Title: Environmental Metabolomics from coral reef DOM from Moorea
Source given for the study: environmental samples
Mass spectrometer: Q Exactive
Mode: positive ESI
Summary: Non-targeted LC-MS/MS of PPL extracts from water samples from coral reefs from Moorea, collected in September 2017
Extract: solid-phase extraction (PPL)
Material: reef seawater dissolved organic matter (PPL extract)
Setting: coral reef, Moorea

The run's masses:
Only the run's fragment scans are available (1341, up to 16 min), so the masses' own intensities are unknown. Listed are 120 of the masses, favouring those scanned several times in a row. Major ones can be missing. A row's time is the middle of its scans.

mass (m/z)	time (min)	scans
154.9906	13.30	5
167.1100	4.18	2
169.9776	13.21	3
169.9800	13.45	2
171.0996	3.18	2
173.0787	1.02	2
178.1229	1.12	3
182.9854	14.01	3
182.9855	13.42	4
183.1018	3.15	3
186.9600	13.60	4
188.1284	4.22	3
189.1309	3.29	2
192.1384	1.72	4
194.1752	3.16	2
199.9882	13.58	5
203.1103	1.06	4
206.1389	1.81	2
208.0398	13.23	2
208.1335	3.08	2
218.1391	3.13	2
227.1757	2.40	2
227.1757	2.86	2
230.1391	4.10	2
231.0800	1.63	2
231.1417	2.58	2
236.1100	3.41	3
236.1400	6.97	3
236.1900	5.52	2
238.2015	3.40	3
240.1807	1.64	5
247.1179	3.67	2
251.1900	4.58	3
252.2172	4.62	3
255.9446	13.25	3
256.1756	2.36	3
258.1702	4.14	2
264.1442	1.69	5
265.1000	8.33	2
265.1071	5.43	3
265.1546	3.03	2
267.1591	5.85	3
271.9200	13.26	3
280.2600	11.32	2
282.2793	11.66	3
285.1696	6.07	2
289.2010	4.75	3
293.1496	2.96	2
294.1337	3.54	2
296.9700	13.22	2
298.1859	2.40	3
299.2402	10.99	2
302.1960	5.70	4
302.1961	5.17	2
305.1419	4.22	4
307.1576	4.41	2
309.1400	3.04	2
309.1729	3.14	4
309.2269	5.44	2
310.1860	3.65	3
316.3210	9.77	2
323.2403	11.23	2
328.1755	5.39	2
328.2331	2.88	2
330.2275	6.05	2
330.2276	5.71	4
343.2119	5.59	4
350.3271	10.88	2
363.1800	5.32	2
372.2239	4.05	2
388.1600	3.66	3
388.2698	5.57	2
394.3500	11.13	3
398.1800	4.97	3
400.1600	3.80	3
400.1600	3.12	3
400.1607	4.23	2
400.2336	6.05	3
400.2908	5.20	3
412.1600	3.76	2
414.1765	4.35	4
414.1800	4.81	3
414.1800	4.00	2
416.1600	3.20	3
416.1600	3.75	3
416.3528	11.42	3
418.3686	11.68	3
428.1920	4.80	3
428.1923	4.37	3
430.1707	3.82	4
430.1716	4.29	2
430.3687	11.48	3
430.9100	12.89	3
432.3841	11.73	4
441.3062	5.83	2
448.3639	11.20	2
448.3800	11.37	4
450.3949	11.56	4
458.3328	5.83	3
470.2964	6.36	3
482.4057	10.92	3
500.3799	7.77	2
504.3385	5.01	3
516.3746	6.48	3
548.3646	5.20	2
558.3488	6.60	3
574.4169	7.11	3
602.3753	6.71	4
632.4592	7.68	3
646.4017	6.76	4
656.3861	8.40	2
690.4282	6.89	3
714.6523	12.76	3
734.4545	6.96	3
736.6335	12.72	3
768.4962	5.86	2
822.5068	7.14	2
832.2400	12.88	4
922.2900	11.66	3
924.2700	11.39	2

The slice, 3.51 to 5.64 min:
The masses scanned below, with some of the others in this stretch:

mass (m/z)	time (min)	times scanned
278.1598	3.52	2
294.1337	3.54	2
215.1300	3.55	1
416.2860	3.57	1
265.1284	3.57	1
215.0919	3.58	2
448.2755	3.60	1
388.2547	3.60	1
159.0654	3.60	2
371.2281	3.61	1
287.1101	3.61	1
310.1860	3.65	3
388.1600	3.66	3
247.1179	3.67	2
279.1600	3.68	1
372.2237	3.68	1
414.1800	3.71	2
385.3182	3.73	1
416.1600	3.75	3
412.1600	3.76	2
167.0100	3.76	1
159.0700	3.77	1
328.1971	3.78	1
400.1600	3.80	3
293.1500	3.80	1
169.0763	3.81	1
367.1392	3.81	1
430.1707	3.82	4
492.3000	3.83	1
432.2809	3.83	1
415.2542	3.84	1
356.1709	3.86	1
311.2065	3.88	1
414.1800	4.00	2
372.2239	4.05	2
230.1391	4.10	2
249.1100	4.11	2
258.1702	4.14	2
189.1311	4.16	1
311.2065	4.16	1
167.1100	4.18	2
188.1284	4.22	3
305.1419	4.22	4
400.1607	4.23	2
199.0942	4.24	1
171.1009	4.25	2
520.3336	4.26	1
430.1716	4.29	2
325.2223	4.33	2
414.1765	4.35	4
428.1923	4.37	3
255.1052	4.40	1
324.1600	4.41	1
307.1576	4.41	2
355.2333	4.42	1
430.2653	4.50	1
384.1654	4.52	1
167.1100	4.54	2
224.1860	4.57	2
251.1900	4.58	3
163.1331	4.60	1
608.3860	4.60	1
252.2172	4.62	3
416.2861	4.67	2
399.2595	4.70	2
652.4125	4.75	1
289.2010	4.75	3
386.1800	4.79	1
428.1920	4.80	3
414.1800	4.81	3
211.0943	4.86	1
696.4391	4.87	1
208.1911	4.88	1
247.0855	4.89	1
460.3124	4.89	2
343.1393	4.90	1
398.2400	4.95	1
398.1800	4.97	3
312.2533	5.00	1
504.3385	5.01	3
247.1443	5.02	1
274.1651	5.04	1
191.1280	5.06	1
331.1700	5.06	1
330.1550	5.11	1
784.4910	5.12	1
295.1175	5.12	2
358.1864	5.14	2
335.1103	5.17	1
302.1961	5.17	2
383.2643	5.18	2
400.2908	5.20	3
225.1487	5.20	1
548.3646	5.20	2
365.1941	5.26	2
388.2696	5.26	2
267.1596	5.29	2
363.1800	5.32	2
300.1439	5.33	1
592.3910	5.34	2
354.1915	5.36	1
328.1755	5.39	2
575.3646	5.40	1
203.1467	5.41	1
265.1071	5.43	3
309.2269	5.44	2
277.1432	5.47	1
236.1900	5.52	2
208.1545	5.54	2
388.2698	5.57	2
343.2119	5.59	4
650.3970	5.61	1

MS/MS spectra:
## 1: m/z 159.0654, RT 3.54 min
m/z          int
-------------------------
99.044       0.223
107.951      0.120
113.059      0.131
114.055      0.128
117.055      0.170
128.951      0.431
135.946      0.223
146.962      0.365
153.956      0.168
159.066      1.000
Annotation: Ion C7H11O4+, likely [M+H]+ of C7H10O4; structure open.

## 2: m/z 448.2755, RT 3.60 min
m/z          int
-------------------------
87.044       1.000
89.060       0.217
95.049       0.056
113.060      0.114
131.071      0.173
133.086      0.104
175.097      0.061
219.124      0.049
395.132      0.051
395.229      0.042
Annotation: Ion formula probably C18H42NO11+.
Peak formulas, by exact mass:
87.044 C4H7O2+
89.060 C4H9O2+
95.049 C6H7O+
113.060 C6H9O2+
131.071 C6H11O3+
133.086 C6H13O3+
175.097 C8H15O4+
219.124 C10H19O5+
395.229 C18H35O9+ loss of 2 H2O + NH3

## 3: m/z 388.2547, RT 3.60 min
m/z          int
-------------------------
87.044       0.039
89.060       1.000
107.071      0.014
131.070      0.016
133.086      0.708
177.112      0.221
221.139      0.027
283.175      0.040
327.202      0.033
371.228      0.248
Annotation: Best structure, with high confidence: Octaethylene glycol, OCCOCCOCCOCCOCCOCCOCCOCCO (C16H34O9, [M+NH4]+). Likely class: Organooxygen compounds.
Peak formulas, by exact mass:
89.060 C4H9O2+
133.086 C6H13O3+
177.112 C8H17O4+
283.175 C12H27O7+
371.228 C16H35O9+ loss of NH3
Possible structures for C16H34O9 [M+NH4]+ (probability):
Octaethylene glycol, OCCOCCOCCOCCOCCOCCOCCOCCO (0.91)
none of these (0.09)

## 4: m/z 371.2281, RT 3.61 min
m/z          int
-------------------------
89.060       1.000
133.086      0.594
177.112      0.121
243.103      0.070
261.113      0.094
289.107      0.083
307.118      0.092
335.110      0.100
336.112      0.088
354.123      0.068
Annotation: Comes out with scan 3, and the two masses fit one molecule, C16H34O9, as [M+NH4]+ there and [M+H]+ here. Tentatively Octaethylene glycol, OCCOCCOCCOCCOCCOCCOCCOCCO (C16H34O9, [M+H]+).
Peak formulas, by exact mass:
89.060 C4H9O2+
133.086 C6H13O3+
177.112 C8H17O4+
Possible structures for C16H34O9 [M+H]+ (probability):
Octaethylene glycol, OCCOCCOCCOCCOCCOCCOCCOCCO (0.64)
none of these (0.36)

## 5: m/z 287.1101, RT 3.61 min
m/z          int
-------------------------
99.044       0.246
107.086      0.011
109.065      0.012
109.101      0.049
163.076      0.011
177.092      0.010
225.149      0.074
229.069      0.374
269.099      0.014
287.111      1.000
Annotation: Ion formula probably C11H20NaO7+. Another ion of the same compound would help confirm this.
Peak formulas, by exact mass:
99.044 C5H7O2+
109.101 C8H13+
229.069 C8H14NaO6+ loss of C3H6O
287.111 C11H20NaO7+ precursor

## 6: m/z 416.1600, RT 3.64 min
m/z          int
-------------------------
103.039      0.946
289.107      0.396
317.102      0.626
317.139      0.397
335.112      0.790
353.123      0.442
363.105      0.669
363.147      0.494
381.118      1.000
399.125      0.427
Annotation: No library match. No confident formula. By mass alone: 103.039 C4H7O3+.

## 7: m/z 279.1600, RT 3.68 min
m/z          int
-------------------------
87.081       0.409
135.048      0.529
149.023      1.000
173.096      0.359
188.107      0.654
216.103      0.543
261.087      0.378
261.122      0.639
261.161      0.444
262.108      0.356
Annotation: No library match. No confident formula. By mass alone: 87.081 C5H11O+.

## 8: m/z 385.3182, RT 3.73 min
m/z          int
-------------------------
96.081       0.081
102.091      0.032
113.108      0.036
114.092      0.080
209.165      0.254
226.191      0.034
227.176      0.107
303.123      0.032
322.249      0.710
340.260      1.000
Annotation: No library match. Tentative formulas, best first: C20H41N4O3+, score 0.26. Losses from the precursor: C2H7N to 340.260. By mass alone: 114.092 C6H12NO+, 96.081 C6H10N+.

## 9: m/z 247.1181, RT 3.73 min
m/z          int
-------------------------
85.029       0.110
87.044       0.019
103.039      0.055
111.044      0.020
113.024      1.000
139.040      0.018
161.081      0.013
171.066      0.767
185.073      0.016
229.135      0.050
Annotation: Ion formula C11H19O6+; adduct and structure open.
Peak formulas, by exact mass:
85.029 C4H5O2+
103.039 C4H7O3+
113.024 C5H5O3+
171.066 C8H11O4+ loss of C3H8O2

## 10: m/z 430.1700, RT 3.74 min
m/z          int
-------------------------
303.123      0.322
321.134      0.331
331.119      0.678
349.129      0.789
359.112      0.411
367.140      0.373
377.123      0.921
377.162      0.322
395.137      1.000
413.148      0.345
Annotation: Ion C19H28NO10+, likely [M+NH4]+ of C19H24O10; structure open.
Peak formulas, by exact mass:
303.123 C17H19O5+
321.134 C17H21O6+
331.119 C18H19O6+
349.129 C18H21O7+
359.112 C19H19O7+
367.140 C18H23O8+ loss of CH5NO2
377.123 C19H21O8+ loss of 2 H2O + NH3

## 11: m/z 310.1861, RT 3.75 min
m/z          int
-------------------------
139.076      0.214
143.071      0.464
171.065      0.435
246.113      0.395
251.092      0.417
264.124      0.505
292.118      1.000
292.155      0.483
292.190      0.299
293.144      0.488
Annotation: Ion formula C13H28NO7+; adduct and structure open. Another ion of the same compound would help confirm this.

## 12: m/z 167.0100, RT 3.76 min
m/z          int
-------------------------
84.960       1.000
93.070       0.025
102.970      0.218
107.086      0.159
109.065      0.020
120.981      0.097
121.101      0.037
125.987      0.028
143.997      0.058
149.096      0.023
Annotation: Likely calcium adduct ion: CaC3H8N2O2Na+.

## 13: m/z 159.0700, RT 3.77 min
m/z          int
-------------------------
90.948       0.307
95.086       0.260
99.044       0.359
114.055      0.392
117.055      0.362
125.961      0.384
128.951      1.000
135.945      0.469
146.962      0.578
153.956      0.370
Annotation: Likely inorganic or metal-containing ion. A better scan would help confirm this.

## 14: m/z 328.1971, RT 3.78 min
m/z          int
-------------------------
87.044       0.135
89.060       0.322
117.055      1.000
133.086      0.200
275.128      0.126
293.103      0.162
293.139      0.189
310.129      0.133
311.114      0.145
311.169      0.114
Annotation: Tentatively COC(=O)COCCOCCOCCOCCOCCO or a related isomer (C13H26O8, [M+NH4]+).
Peak formulas, by exact mass:
87.044 C4H7O2+
89.060 C4H9O2+
117.055 C5H9O3+
133.086 C6H13O3+
Possible structures for C13H26O8 [M+NH4]+ (probability):
COC(=O)COCCOCCOCCOCCOCCO (0.24)
none of these (0.76)

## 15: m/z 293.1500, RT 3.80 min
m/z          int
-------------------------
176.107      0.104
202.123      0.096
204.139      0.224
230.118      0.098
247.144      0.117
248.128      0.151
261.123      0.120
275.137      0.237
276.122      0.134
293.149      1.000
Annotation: Ion formula C15H21N2O4+; adduct and structure open.
Peak formulas, by exact mass:
176.107 C11H14NO+
202.123 C13H16NO+ loss of C2H5NO3
204.139 C13H18NO+ loss of C2H3NO3
230.118 C14H16NO2+ loss of CH5NO2
247.144 C14H19N2O2+ loss of CH2O2
248.128 C14H18NO3+ loss of CH3NO
261.123 C14H17N2O3+ loss of CH4O
293.149 C15H21N2O4+ precursor
Possible structures for C15H20N2O4 [M+H]+ (probability):
Bripiodionen, CC(C)C1OC(=C2C(=O)C(CC(N)=O)N=C2O)C=CC1C (0.16)
Epiderstatin, CC1CC(C)C(O)=NC1=CC(=O)CC1CC(=O)N=C(O)C1 (0.13)
CC1CC(C)C(O)=C(C(=N)CC2CC(=O)NC(=O)C2)C1=O (0.04)
none of these (0.67)

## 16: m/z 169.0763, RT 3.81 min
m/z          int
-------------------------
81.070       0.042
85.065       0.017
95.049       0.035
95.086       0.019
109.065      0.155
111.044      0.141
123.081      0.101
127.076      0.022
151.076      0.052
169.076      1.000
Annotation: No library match. No confident formula. By mass alone: 95.086 C7H11+, 81.070 C6H9+.

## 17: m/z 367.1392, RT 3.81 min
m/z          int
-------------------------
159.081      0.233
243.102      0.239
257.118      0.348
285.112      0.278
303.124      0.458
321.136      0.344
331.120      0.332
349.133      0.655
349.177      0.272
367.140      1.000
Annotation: Ion C18H23O8+, likely [M+H]+ of C18H22O8; structure open.
Peak formulas, by exact mass:
159.081 C11H11O+
243.102 C15H15O3+
257.118 C16H17O3+
285.112 C17H17O4+
303.124 C17H19O5+ loss of CH2O2 + H2O
367.140 C18H23O8+ precursor

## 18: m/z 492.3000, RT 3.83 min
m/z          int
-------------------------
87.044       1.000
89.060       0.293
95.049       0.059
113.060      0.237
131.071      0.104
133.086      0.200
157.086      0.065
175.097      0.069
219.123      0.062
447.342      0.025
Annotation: Tentatively OCCOCCOCCOCCOCCOOCCOCCOCCOCCOCCO or a related isomer (C20H42O12, [M+NH4]+). Likely class: Organooxygen compounds.
Peak formulas, by exact mass:
87.044 C4H7O2+
89.060 C4H9O2+
95.049 C6H7O+
113.060 C6H9O2+
131.071 C6H11O3+
133.086 C6H13O3+
157.086 C8H13O3+
175.097 C8H15O4+
219.123 C10H19O5+
Possible structures for C20H42O12 [M+NH4]+ (probability):
OCCOCCOCCOCCOCCOOCCOCCOCCOCCOCCO (0.20)
none of these (0.80)

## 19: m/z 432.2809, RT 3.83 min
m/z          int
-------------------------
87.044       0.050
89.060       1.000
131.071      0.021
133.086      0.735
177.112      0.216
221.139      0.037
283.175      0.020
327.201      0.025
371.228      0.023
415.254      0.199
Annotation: Likely Nonaethylene glycol, OCCOCCOCCOCCOCCOCCOCCOCCOCCO (C18H38O10, [M+NH4]+). Likely class: Organooxygen compounds.
Peak formulas, by exact mass:
87.044 C4H7O2+
89.060 C4H9O2+
133.086 C6H13O3+
177.112 C8H17O4+
415.254 C18H39O10+ loss of NH3
Possible structures for C18H38O10 [M+NH4]+ (probability):
Nonaethylene glycol, OCCOCCOCCOCCOCCOCCOCCOCCOCCO (0.88)
none of these (0.12)

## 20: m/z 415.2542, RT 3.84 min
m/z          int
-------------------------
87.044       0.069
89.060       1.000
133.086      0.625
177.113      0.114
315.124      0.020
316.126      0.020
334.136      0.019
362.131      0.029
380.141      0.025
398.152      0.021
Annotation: Elutes with scan 19, and the two masses fit one molecule, C18H38O10, as [M+NH4]+ there and [M+H]+ here. Best structure, with high confidence: Nonaethylene glycol, OCCOCCOCCOCCOCCOCCOCCOCCOCCO (C18H38O10, [M+H]+). Likely class: Organooxygen compounds.
Peak formulas, by exact mass:
87.044 C4H7O2+
89.060 C4H9O2+
133.086 C6H13O3+
177.113 C8H17O4+
Possible structures for C18H38O10 [M+H]+ (probability):
Nonaethylene glycol, OCCOCCOCCOCCOCCOCCOCCOCCOCCO (0.92)
none of these (0.08)

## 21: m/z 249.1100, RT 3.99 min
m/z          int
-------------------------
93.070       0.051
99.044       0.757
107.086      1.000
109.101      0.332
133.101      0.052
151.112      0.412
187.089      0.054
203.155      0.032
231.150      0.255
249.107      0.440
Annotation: Ion formula C12H18NaO4+; adduct and structure open. Another ion of the same compound would help confirm this.
Peak formulas, by exact mass:
93.070 C7H9+
99.044 C5H7O2+
107.086 C8H11+
109.101 C8H13+
133.101 C10H13+
151.112 C10H15O+ loss of C2H3NaO3
249.107 C12H18NaO4+ precursor

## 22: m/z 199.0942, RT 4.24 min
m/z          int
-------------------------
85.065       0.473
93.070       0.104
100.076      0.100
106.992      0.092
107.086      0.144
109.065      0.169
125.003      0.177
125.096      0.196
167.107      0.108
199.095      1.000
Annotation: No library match. No confident formula. By mass alone: 85.065 C5H9O+.

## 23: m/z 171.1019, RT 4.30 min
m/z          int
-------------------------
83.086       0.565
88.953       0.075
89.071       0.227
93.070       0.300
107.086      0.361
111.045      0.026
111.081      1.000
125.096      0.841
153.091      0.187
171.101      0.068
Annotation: Ion formula C9H15O3+; adduct and structure open.
Peak formulas, by exact mass:
83.086 C6H11+ loss of C3H4O3
93.070 C7H9+ loss of C2H6O3
107.086 C8H11+ loss of CH2O2 + H2O
111.081 C7H11O+ loss of C2H4O2
125.096 C8H13O+ loss of CH2O2
153.091 C9H13O2+ loss of H2O
171.101 C9H15O3+ precursor

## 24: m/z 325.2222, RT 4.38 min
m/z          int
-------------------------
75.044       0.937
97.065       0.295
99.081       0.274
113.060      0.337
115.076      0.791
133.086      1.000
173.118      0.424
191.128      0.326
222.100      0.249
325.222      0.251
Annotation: Ion C15H33O7+, likely [M+H]+ of C15H32O7; structure open.
Peak formulas, by exact mass:
75.044 C3H7O2+
97.065 C6H9O+
99.081 C6H11O+
113.060 C6H9O2+
115.076 C6H11O2+
133.086 C6H13O3+
173.118 C9H17O3+
191.128 C9H19O4+
325.222 C15H33O7+ precursor

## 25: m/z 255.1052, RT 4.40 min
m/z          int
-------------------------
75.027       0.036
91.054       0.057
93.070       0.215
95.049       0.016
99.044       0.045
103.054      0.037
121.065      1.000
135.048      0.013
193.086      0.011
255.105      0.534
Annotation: Ion formula C13H19O3S+; adduct and structure open.
Peak formulas, by exact mass:
91.054 C7H7+
93.070 C7H9+
99.044 C5H7O2+
121.065 C8H9O+
255.105 C13H19O3S+ precursor

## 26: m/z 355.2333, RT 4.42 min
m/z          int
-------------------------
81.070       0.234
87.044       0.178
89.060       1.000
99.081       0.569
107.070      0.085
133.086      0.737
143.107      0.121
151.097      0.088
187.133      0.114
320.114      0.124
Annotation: Ion C16H35O8+, likely [M+H]+ of C16H34O8; structure open.
Peak formulas, by exact mass:
81.070 C6H9+
87.044 C4H7O2+
89.060 C4H9O2+
99.081 C6H11O+
107.070 C4H11O3+
133.086 C6H13O3+
143.107 C8H15O2+
151.097 C6H15O4+
187.133 C10H19O3+

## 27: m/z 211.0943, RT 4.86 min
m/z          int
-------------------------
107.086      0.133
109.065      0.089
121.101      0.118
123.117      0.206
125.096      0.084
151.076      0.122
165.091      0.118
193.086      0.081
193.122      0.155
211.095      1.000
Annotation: Ion formula probably C9H16NaO4+. The call may need more than this one scan.
Peak formulas, by exact mass:
107.086 C8H11+
109.065 C7H9O+
125.096 C8H13O+ loss of CH3NaO3
151.076 C9H11O2+
211.095 C9H16NaO4+ precursor

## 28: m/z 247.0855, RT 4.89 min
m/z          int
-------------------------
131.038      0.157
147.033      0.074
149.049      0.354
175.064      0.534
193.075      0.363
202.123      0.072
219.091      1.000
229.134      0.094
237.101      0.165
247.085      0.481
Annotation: Likely calcium adduct ion: CaC9H19O5+.

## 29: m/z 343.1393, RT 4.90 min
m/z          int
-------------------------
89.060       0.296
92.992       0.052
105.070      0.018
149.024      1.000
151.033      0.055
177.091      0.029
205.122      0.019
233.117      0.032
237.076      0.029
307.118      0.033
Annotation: Ion C16H23O8+, likely [M+H]+ of C16H22O8; structure open. Likely class: Benzene and substituted derivatives.
Peak formulas, by exact mass:
89.060 C4H9O2+
149.024 C8H5O3+
Possible structures for C16H22O8 [M+H]+ (probability):
bis[2-(2-hydroxyethoxy)ethyl] benzene-1,2-dicarboxylate, O=C(OCCOCCO)c1ccccc1C(=O)OCCOCCO (0.35)
none of these (0.65)

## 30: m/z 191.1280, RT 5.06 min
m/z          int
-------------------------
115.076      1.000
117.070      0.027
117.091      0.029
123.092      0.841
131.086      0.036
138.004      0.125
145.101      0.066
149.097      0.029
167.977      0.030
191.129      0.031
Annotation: Ion C9H19O4+, likely [M+H]+ of C9H18O4; structure open.
Peak formulas, by exact mass:
115.076 C6H11O2+ loss of C3H8O2
191.129 C9H19O4+ precursor

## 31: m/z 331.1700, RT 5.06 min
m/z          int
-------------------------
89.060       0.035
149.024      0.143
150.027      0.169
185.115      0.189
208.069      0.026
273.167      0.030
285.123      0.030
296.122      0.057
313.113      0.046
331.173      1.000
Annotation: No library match. No confident formula. By mass alone: 89.060 C4H9O2+. Commonly read as 89.060 (polyethylene glycol unit), though other structures fit.

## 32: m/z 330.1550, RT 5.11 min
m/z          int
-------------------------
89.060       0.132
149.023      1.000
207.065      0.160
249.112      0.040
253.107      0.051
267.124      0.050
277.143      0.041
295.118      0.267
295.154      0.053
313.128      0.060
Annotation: Ion C15H24NO7+, likely [M+NH4]+ of C15H20O7; structure open. Likely class: Benzene and substituted derivatives.
Peak formulas, by exact mass:
89.060 C4H9O2+
149.023 C8H5O3+
249.112 C14H17O4+
253.107 C13H17O5+ loss of C2H7NO2
295.118 C15H19O6+ loss of H2O + NH3
313.128 C15H21O7+ loss of NH3

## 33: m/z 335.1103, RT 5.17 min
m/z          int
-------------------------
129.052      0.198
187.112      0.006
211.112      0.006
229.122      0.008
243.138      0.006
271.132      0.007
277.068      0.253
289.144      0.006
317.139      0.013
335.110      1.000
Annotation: Elutes with scan 32, and the two masses fit one molecule, C15H20O7, as [M+NH4]+ there and [M+Na]+ here. So this ion is probably C15H20NaO7+.
Peak formulas, by exact mass:
129.052 C4H10NaO3+
277.068 C12H14NaO6+ loss of C3H6O
335.110 C15H20NaO7+ precursor

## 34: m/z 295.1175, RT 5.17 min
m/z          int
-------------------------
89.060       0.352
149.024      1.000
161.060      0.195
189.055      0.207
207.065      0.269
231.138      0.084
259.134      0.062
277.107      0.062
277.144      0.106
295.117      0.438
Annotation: Elutes with scan 32, and together they fit one molecule, C15H20O7, as [M+NH4]+ there and [M+H-H2O]+ here. The ion is then C15H19O6+.
Peak formulas, by exact mass:
89.060 C4H9O2+
149.024 C8H5O3+
161.060 C10H9O2+
189.055 C11H9O3+
207.065 C11H11O4+ loss of C4H8O2
277.107 C15H17O5+ loss of H2O
295.117 C15H19O6+ precursor

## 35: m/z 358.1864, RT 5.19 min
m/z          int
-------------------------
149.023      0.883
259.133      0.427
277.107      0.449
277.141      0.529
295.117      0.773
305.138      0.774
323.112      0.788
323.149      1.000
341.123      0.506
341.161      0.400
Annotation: Ion formula C17H28NO7+; adduct and structure open.
Peak formulas, by exact mass:
149.023 C8H5O3+
259.133 C16H19O3+
277.107 C15H17O5+
295.117 C15H19O6+
305.138 C17H21O5+ loss of 2 H2O + NH3
323.149 C17H23O6+ loss of H2O + NH3
341.161 C17H25O7+ loss of NH3

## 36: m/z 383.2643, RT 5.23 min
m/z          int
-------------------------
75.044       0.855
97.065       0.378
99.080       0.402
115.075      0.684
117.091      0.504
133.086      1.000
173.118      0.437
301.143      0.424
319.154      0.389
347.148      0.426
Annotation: Ion C18H39O8+, likely [M+H]+ of C18H38O8; structure open.
Peak formulas, by exact mass:
75.044 C3H7O2+
97.065 C6H9O+
99.080 C6H11O+
115.075 C6H11O2+
117.091 C6H13O2+
133.086 C6H13O3+
173.118 C9H17O3+

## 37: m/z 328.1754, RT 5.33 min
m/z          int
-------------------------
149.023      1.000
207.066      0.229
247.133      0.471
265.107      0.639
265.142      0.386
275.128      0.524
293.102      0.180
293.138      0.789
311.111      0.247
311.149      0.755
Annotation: Ion formula C16H26NO6+; adduct and structure open.
Peak formulas, by exact mass:
149.023 C8H5O3+
247.133 C15H19O3+
265.107 C14H17O5+
275.128 C16H19O4+ loss of 2 H2O + NH3
293.138 C16H21O5+ loss of H2O + NH3
311.149 C16H23O6+ loss of NH3

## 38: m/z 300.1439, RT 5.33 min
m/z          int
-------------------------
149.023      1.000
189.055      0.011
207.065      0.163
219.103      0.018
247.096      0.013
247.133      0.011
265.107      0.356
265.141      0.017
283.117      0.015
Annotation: Ion C14H22NO6+, likely [M+NH4]+ of C14H18O6; structure open. Likely class: Benzene and substituted derivatives.
Peak formulas, by exact mass:
149.023 C8H5O3+
207.065 C11H11O4+
265.107 C14H17O5+ loss of H2O + NH3
Possible structures for C14H18O6 [M+NH4]+ (probability):
bis(2-hydroxypropyl) benzene-1,2-dicarboxylate, CC(O)COC(=O)c1ccccc1C(=O)OCC(C)O (0.20)
bis(2-hydroxypropyl) benzene-1,3-dicarboxylate, CC(O)COC(=O)c1cccc(C(=O)OCC(C)O)c1 (0.03)
none of these (0.77)

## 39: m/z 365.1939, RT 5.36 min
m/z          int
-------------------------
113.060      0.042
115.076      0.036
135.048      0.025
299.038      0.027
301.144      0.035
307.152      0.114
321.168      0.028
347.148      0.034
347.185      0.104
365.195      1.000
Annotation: Ion C18H30NaO6+, likely [M+Na]+ of C18H30O6; structure open.
Peak formulas, by exact mass:
113.060 C6H9O2+
115.076 C6H11O2+
307.152 C15H24NaO5+ loss of C3H6O
321.168 C16H26NaO5+ loss of C2H4O
347.185 C18H28NaO5+ loss of H2O
365.195 C18H30NaO6+ precursor

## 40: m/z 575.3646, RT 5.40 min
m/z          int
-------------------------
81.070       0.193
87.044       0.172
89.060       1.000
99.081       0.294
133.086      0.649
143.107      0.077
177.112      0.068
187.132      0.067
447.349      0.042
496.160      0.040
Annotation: Ion C26H55O13+, likely [M+H]+ of C26H54O13; structure open. Likely class: Organooxygen compounds.
Peak formulas, by exact mass:
81.070 C6H9+
87.044 C4H7O2+
89.060 C4H9O2+
99.081 C6H11O+
133.086 C6H13O3+
143.107 C8H15O2+
177.112 C8H17O4+
187.132 C10H19O3+
Possible structures for C26H54O13 [M+H]+ (probability):
CCC(CO)(COCCOCCOCCOCCOCCO)COCCOCCOCCOCCOCCO (in silico) (0.11)
none of these (0.89)

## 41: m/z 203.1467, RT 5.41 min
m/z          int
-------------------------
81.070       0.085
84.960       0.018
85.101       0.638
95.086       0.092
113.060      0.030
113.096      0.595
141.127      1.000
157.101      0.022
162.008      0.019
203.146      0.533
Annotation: Ion formula probably C11H23OS+.
Peak formulas, by exact mass:
81.070 C6H9+
85.101 C6H13+
95.086 C7H11+
113.096 C7H13O+ loss of C4H10S
141.127 C9H17O+ loss of C2H6S
203.146 C11H23OS+ precursor

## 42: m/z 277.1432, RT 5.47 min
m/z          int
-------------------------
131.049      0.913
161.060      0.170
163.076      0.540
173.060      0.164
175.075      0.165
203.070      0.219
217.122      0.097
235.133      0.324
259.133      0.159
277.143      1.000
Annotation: Ion formula C16H21O4+; adduct and structure open.
Peak formulas, by exact mass:
131.049 C9H7O+
161.060 C10H9O2+
163.076 C10H11O2+
173.060 C11H9O2+
175.075 C11H11O2+
203.070 C12H11O3+ loss of C4H10O
217.122 C14H17O2+ loss of C2H4O2
235.133 C14H19O3+ loss of C2H2O
259.133 C16H19O3+ loss of H2O
277.143 C16H21O4+ precursor

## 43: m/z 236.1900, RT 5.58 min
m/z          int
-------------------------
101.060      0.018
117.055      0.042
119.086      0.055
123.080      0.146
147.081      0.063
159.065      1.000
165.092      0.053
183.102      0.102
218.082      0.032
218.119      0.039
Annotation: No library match. No confident formula.

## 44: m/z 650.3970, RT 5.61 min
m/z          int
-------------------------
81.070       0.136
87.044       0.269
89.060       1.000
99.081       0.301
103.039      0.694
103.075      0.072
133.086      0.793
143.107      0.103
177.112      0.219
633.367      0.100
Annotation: Ion C28H60NO15+, likely [M+NH4]+ of C28H56O15; structure open.
Peak formulas, by exact mass:
81.070 C6H9+
87.044 C4H7O2+
89.060 C4H9O2+
99.081 C6H11O+
103.039 C4H7O3+
103.075 C5H11O2+
133.086 C6H13O3+
143.107 C8H15O2+
177.112 C8H17O4+

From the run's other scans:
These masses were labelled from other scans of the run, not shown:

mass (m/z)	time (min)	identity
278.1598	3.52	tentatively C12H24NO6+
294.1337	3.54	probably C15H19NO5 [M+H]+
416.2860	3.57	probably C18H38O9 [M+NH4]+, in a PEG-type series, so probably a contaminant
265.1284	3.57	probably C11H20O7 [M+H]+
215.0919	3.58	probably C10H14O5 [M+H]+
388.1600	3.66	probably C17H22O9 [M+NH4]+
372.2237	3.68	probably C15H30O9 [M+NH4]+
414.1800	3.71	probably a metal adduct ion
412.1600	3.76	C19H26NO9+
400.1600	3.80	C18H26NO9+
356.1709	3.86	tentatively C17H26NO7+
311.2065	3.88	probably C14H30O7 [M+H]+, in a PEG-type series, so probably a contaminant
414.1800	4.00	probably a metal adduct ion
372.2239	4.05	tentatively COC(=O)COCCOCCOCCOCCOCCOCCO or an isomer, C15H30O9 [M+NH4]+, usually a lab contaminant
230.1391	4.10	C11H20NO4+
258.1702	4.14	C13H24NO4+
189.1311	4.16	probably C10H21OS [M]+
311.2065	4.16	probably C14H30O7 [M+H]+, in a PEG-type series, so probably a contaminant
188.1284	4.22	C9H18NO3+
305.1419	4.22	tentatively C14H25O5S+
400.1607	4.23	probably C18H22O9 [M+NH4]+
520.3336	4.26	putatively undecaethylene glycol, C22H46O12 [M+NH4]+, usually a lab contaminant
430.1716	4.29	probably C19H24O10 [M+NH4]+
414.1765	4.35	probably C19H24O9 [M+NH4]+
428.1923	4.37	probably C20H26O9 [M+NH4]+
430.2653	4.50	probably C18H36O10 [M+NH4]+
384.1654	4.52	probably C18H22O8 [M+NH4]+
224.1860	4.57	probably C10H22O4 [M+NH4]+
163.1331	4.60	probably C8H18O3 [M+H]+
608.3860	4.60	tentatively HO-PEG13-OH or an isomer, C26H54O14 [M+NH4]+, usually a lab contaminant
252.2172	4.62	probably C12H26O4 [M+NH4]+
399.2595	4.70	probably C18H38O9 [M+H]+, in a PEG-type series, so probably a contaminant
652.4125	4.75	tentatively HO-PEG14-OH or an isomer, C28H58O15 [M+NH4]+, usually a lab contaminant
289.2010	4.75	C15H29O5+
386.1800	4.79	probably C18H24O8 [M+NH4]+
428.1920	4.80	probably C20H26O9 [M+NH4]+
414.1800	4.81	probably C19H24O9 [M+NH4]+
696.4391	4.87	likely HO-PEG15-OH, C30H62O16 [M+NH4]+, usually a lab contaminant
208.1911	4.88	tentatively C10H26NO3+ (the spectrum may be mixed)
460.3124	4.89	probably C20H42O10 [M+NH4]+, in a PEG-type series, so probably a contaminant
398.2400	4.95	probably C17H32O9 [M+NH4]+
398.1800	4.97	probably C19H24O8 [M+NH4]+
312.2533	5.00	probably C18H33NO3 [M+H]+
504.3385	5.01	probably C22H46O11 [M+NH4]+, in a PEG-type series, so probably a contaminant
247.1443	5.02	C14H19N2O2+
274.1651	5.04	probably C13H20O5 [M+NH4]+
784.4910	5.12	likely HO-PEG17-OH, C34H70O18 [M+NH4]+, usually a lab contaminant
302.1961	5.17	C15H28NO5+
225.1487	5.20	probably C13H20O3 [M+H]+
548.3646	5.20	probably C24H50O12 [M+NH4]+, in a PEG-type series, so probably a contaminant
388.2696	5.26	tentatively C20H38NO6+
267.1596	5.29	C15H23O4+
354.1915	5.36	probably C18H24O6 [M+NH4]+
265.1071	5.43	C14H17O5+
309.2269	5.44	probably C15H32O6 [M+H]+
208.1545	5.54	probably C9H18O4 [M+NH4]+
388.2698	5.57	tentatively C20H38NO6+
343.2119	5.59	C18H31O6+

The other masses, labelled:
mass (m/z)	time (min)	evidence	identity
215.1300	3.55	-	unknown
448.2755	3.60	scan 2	tentatively C18H42NO11+, in a PEG-type series, so probably a contaminant
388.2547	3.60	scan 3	Octaethylene glycol, C16H34O9 [M+NH4]+, usually a lab contaminant
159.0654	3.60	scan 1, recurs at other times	probably C7H10O4 [M+H]+ (perhaps background, or a peak's tail)
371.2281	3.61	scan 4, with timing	probably [M+H]+ of the molecule that gives 388.2547 (Octaethylene glycol), usually a lab contaminant
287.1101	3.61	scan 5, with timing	probably [M+Na]+ of the molecule that gives 265.1284 (C11H20O7)
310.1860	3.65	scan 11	probably C13H28NO7+
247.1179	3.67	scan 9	C11H19O6+
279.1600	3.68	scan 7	unknown
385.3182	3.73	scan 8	unknown
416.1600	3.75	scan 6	unknown
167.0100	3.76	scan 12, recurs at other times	probably a calcium adduct ion (perhaps background, or a peak's tail)
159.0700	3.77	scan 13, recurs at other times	probably an inorganic or metal-containing ion (perhaps background, or a peak's tail)
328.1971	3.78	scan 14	tentatively COC(=O)COCCOCCOCCOCCOCCO or an isomer, C13H26O8 [M+NH4]+, usually a lab contaminant
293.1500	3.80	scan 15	C15H21N2O4+
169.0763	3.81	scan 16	unknown
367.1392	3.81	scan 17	probably C18H22O8 [M+H]+
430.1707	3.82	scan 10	probably C19H24O10 [M+NH4]+
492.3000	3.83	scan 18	tentatively OCCOCCOCCOCCOCCOOCCOCCOCCOCCOCCO or an isomer, C20H42O12 [M+NH4]+, usually a lab contaminant
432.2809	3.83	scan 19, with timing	probably [M+NH4]+ of the molecule that gives 415.2542 (Nonaethylene glycol), usually a lab contaminant
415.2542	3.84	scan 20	Nonaethylene glycol, C18H38O10 [M+H]+, usually a lab contaminant
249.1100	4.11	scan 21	probably C12H18NaO4+
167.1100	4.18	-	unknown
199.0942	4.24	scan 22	unknown
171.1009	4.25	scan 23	C9H15O3+
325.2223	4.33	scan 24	probably C15H32O7 [M+H]+
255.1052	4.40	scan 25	C13H19O3S+
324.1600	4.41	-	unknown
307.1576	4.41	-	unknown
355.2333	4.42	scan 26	probably C16H34O8 [M+H]+, in a PEG-type series, so probably a contaminant
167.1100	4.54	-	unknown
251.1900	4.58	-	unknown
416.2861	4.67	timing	probably [M+NH4]+ of the molecule that gives 399.2595 (C18H38O9), in a PEG-type series, so probably a contaminant
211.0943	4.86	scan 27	tentatively C9H16NaO4+
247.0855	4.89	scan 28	probably a calcium adduct ion
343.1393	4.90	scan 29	probably C16H22O8 [M+H]+
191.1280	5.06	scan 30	probably C9H18O4 [M+H]+
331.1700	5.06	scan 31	unknown
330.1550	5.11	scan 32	probably C15H20O7 [M+NH4]+
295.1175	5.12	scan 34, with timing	probably [M+H-H2O]+ of the molecule that gives 330.1550 (C15H20O7)
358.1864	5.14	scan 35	C17H28NO7+
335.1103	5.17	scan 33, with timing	probably [M+Na]+ of the molecule that gives 330.1550 (C15H20O7)
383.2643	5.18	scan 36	probably C18H38O8 [M+H]+
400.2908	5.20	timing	probably [M+NH4]+ of the molecule that gives 383.2643 (C18H38O8)
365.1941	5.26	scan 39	probably C18H30O6 [M+Na]+
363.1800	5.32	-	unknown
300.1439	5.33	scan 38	probably C14H18O6 [M+NH4]+
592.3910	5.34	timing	probably [M+NH4]+ of the molecule that gives 575.3646 (C26H54O13)
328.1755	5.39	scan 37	C16H26NO6+
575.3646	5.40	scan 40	probably C26H54O13 [M+H]+
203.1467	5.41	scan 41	tentatively C11H23OS+
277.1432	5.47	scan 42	C16H21O4+
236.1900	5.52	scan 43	unknown
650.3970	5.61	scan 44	probably C28H56O15 [M+NH4]+

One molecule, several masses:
- At 3.57 min, 2 masses probably come from one molecule, C11H20O7: 265.1284 [M+H]+ and 287.1101 [M+Na]+.
- At 3.60 min, 2 masses probably come from one molecule, Octaethylene glycol (C16H34O9), usually a lab contaminant: 388.2547 [M+NH4]+ and 371.2281 [M+H]+.
- At 3.84 min, 2 masses probably come from one molecule, Nonaethylene glycol (C18H38O10), usually a lab contaminant: 415.2542 [M+H]+ and 432.2809 [M+NH4]+.
- At 4.70 min, 2 masses probably come from one molecule, C18H38O9, in a PEG-type series, so probably a contaminant: 399.2595 [M+H]+ and 416.2861 [M+NH4]+.
- At 5.11 min, 3 masses probably come from one molecule, C15H20O7: 330.1550 [M+NH4]+, 335.1103 [M+Na]+ and 295.1175 [M+H-H2O]+.
- At 5.18 min, 2 masses probably come from one molecule, C18H38O8: 383.2643 [M+H]+ and 400.2908 [M+NH4]+.
- At 5.40 min, 2 masses probably come from one molecule, C26H54O13: 575.3646 [M+H]+ and 592.3910 [M+NH4]+.